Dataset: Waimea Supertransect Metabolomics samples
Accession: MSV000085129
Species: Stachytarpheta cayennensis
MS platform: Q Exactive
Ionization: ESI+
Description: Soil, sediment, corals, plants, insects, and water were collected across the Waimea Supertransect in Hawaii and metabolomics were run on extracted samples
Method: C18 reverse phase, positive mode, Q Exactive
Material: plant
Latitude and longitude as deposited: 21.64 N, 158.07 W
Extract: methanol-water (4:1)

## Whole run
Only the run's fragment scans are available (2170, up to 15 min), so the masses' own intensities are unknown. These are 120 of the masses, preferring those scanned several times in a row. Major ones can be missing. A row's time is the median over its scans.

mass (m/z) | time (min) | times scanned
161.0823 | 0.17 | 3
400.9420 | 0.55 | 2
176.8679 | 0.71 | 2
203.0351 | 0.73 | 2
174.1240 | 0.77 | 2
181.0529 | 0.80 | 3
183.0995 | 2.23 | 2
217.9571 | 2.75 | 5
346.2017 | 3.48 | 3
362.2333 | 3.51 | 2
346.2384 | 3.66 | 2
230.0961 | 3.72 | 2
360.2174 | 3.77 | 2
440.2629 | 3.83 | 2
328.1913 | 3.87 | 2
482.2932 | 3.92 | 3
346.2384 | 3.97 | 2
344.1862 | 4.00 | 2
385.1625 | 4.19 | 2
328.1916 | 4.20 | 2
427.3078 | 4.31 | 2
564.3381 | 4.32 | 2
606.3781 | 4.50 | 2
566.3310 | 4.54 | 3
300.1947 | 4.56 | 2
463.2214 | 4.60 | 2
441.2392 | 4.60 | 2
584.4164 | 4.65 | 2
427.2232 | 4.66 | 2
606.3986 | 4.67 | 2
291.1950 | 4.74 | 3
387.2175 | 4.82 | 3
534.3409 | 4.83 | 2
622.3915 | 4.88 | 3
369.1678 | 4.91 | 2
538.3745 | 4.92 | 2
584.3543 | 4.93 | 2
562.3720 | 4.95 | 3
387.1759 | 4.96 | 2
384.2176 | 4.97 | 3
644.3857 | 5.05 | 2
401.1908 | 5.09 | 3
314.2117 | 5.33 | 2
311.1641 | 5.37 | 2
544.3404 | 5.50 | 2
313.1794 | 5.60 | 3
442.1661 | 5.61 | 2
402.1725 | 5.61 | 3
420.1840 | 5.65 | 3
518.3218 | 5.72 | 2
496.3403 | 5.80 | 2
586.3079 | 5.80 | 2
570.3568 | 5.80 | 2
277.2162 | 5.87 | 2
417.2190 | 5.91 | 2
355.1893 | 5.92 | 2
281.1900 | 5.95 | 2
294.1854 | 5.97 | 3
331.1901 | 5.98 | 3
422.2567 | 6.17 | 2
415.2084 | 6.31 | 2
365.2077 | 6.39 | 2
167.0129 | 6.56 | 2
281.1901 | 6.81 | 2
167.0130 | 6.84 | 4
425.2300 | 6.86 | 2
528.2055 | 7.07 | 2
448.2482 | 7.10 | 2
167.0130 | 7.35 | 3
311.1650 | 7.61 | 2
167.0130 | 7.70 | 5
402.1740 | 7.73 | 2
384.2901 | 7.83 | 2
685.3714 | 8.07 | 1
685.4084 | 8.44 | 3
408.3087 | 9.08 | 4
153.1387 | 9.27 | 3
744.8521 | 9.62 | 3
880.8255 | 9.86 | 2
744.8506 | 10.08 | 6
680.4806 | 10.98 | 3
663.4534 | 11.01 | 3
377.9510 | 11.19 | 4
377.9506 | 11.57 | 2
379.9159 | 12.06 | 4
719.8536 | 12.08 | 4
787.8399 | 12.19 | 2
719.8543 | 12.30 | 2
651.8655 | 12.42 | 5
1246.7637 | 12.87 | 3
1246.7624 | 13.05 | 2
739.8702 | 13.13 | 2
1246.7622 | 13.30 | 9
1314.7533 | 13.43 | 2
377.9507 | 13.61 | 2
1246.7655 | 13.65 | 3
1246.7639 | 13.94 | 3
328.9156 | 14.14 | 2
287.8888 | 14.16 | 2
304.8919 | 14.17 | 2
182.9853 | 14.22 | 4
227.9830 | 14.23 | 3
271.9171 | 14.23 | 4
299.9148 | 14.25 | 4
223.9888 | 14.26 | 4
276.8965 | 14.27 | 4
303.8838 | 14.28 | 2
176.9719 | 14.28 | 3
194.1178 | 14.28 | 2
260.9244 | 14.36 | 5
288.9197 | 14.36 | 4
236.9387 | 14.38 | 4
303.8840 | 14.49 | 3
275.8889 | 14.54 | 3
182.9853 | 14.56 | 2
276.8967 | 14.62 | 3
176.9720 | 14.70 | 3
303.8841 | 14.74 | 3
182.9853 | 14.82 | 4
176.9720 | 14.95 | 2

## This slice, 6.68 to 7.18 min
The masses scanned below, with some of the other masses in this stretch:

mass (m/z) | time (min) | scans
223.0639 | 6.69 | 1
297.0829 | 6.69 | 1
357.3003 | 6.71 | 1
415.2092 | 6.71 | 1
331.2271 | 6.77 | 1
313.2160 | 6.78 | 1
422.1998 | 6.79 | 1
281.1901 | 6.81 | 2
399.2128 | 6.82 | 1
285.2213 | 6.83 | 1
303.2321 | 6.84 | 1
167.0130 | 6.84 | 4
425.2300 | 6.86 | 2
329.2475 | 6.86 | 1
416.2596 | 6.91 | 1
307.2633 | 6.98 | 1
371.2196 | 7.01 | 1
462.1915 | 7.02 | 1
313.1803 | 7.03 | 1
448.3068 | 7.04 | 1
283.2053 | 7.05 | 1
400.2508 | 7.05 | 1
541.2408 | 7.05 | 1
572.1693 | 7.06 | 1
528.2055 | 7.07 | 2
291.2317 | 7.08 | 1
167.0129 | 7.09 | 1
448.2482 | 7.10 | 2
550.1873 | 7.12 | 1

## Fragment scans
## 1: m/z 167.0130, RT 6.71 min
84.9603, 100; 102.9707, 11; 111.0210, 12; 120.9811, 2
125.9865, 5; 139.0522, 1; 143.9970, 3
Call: Likely inorganic or metal-containing ion.

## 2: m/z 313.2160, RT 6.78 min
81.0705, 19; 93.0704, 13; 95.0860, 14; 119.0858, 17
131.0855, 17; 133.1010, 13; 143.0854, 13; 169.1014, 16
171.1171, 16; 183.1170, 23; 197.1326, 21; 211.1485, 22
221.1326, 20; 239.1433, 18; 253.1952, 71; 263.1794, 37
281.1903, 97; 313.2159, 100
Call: The ion is C21H29O2+.

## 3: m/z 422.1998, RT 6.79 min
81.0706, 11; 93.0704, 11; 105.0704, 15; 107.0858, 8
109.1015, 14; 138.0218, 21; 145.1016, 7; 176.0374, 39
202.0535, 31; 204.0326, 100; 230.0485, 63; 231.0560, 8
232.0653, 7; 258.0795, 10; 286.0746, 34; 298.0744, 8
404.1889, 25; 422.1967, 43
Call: Losses from the precursor: H2O to 404.1889. Likely formula C22H31NO5S ([M+H]+, ion C22H32NO5S+). Class: Macrolides and analogues.
Possible structures for C22H31NO5S [M+H]+ (probability): Latrunculin, CC1=CC(=O)OC2CC(CCC(C)C=CC=CCC1)OC(O)(C1CSC(=O)N1)C2 (0.46); CC1=CC(=O)OC2CC(CCC(C)CC#CCCC1)OC(O)(C1CSC(=O)N1)C2 (0.04); none of these (0.50)

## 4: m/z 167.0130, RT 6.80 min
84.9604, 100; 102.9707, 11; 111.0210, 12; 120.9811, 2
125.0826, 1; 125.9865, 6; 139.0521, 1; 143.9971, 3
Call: Likely inorganic or metal-containing ion.

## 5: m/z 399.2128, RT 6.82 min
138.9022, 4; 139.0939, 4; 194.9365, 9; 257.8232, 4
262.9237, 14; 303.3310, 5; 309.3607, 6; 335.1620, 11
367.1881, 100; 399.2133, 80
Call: Losses from the precursor: CH4O to 367.1881. Formula candidates: C19H31N2O7+, score 0.14.

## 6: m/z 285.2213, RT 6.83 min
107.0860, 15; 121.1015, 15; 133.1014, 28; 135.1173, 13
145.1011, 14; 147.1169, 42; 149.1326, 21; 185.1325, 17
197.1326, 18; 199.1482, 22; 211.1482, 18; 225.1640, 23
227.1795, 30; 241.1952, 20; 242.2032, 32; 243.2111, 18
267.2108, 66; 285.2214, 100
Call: The ion is C20H29O+.

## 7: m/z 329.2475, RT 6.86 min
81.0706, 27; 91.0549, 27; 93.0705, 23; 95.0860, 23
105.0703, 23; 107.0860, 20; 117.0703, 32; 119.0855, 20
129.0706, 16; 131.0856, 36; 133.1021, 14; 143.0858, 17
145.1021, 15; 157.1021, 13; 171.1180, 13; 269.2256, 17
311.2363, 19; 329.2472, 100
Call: Probably FA 22:5;O, C22H34O3, as [M+H-H2O]+.

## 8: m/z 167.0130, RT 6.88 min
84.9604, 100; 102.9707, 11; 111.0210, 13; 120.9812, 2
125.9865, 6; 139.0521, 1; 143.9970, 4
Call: Likely inorganic or metal-containing ion.

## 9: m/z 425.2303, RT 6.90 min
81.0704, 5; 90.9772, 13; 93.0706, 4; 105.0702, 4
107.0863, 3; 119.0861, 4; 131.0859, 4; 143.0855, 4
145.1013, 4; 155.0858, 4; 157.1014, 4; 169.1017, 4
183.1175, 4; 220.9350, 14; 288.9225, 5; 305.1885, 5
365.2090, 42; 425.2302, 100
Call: Likely formula C24H34O5 ([M+Na]+, ion C24H34NaO5+).
Possible structures for C24H34O5 [M+Na]+ (probability): C=C1CC(OC(C)=O)C(C(C)CCC=C(C)C)C2C(C=O)=CCC1C2OC(C)=O (0.17); CC(=O)OC1CCC2(CC=O)C(=CCC3C2CCC2(C)C(OC(C)=O)CCC32)C1 (0.04); none of these (0.79)

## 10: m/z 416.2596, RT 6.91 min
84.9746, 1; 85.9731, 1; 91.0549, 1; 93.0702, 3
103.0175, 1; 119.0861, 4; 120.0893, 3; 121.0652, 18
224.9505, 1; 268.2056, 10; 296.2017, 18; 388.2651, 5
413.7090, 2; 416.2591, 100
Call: Losses from the precursor: CO to 388.2651. By mass alone: 121.0652 C8H9O+, 119.0861 C9H11+, 93.0702 C7H9+, 91.0549 C7H7+. Formula candidates: C28H34NO2+, score 0.54.

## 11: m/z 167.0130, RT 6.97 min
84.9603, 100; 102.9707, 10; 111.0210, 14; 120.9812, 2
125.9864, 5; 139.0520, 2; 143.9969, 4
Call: Likely inorganic or metal-containing ion.

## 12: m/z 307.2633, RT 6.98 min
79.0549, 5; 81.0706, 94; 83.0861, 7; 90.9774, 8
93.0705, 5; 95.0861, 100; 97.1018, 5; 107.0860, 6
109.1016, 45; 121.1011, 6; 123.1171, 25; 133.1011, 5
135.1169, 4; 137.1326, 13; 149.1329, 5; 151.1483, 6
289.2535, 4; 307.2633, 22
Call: Likely formula C20H34O2 ([M+H]+, ion C20H35O2+).

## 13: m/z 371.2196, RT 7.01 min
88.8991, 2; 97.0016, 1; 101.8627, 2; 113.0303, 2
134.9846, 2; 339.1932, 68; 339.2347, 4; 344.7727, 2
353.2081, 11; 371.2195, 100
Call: The ion is C21H32NaO4+.

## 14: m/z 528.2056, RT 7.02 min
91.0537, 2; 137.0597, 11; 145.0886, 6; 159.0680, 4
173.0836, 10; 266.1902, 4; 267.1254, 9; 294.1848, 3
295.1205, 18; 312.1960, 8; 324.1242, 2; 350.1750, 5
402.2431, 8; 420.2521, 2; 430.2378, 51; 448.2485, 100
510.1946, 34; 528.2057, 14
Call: Losses from the precursor: SO3 to 448.2485. Best ion formula, uncertain: C28H34NO7S+.

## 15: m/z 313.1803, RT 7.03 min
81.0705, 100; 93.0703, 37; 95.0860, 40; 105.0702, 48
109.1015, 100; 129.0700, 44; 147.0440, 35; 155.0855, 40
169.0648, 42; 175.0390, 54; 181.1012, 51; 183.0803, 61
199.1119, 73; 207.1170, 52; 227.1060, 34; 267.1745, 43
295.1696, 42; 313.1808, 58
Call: The ion is C20H25O3+.

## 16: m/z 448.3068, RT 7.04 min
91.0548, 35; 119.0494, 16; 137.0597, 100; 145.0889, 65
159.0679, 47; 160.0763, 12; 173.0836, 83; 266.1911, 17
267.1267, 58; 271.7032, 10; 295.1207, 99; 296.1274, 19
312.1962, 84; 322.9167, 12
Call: Best ion formula, uncertain: C26H42NO5+.

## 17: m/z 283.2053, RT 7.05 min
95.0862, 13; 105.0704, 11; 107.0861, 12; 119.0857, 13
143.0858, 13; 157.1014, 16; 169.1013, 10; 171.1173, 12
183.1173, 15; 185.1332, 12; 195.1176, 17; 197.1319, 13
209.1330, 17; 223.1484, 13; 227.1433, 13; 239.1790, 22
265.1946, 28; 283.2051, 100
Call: Losses from the precursor: H2O to 265.1946, C4H8 to 227.1433. Likely formula C20H30O3 ([M+H-2H2O]+, ion C20H27O+).
Possible structures for C20H30O3 [M+H-2H2O]+ (probability): CC1=CC(=O)C(O)C(C)=CC(CO)C(C)CC2C=C(C)C2CC1 (0.45); none of these (0.55)

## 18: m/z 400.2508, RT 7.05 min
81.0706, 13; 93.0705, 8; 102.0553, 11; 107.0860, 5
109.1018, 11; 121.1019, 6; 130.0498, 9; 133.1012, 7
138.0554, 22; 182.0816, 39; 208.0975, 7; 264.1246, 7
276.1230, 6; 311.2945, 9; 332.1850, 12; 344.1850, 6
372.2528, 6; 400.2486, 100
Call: By mass alone: 138.0554 C7H8NO2+, 130.0498 C5H8NO3+, 109.1018 C8H13+, 102.0553 C4H8NO2+, 81.0706 C6H9+. Formula candidates: C21H38NO4S+, score 0.37.

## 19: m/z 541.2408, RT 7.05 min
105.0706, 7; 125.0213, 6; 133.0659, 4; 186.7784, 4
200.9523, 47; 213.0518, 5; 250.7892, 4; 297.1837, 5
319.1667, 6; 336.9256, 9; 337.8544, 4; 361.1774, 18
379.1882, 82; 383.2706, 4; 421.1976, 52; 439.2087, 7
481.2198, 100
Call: Losses from the precursor: C2H4O2 to 481.2198, C6H10O5 to 379.1882, C6H12O6 to 361.1774. Best ion formula, uncertain: C28H38NaO9+.

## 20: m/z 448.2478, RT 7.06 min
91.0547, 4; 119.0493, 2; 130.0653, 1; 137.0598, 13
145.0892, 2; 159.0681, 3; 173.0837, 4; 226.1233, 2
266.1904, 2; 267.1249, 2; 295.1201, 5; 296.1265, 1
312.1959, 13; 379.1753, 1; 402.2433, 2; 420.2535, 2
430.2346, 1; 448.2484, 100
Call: Losses from the precursor: CO to 420.2535, CH2O2 to 402.2433. By mass alone: 130.0653 C9H8N+, 91.0547 C7H7+. Formula candidates: C28H34NO4+, score 0.74; C20H38N3O6S+, score 0.24.

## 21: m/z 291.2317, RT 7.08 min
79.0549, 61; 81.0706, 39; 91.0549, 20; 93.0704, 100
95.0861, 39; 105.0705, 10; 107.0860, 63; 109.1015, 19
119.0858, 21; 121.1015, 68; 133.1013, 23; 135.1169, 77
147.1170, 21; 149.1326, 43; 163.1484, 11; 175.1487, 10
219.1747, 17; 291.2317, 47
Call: The ion is C19H31O2+. Class: Fatty Acyls.

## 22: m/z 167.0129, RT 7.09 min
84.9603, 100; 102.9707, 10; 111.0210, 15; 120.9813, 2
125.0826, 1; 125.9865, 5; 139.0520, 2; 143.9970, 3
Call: Likely inorganic or metal-containing ion.

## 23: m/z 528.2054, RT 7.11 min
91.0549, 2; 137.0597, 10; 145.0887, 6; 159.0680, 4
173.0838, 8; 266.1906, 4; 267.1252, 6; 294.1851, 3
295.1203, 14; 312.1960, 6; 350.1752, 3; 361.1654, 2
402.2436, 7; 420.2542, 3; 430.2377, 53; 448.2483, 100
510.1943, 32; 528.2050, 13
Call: Losses from the precursor: SO3 to 448.2483. Best ion formula, uncertain: C28H34NO7S+.

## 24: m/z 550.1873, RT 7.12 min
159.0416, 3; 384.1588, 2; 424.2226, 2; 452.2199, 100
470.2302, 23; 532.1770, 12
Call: Losses from the precursor: H2O to 532.1770, SO3 to 470.2302. Best ion formula, uncertain: C28H33NNaO7S+. This ion alone may not settle the call.

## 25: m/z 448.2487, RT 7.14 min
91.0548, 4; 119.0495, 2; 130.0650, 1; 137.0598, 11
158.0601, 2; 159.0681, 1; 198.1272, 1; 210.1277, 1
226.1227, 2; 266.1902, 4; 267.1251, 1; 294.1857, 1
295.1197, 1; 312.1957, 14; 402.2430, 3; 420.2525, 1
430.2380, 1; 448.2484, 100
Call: Precursor ion composition C28H34NO4+; no structure assigned.

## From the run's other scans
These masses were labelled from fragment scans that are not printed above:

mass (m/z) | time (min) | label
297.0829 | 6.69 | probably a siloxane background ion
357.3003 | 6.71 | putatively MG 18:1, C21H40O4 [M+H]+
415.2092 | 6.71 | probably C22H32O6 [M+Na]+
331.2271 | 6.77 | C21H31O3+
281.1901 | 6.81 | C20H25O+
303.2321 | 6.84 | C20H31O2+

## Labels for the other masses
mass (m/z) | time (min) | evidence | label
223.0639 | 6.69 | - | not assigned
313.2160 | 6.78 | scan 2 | C21H29O2+
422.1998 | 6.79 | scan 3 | probably C22H31NO5S [M+H]+
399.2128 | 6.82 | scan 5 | not assigned
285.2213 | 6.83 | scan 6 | C20H29O+
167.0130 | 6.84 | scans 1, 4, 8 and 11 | probably an inorganic or metal-containing ion
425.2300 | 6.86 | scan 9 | probably C24H34O5 [M+Na]+
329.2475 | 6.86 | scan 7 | likely FA 22:5;O, C22H34O3 [M+H-H2O]+
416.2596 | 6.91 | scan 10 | not assigned
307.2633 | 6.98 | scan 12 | probably C20H34O2 [M+H]+
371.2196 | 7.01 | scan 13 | C21H32NaO4+
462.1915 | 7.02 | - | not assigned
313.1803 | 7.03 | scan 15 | C20H25O3+
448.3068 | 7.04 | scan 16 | tentatively C26H42NO5+
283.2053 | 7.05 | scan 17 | probably C20H30O3 [M+H-2H2O]+
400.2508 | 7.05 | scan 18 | not assigned
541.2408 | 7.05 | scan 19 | tentatively C28H38NaO9+
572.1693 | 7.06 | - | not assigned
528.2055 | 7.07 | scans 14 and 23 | tentatively C28H34NO7S+
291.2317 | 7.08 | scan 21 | C19H31O2+
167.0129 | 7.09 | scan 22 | probably an inorganic or metal-containing ion
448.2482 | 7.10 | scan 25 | C28H34NO4+
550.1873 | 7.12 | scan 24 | tentatively C28H33NNaO7S+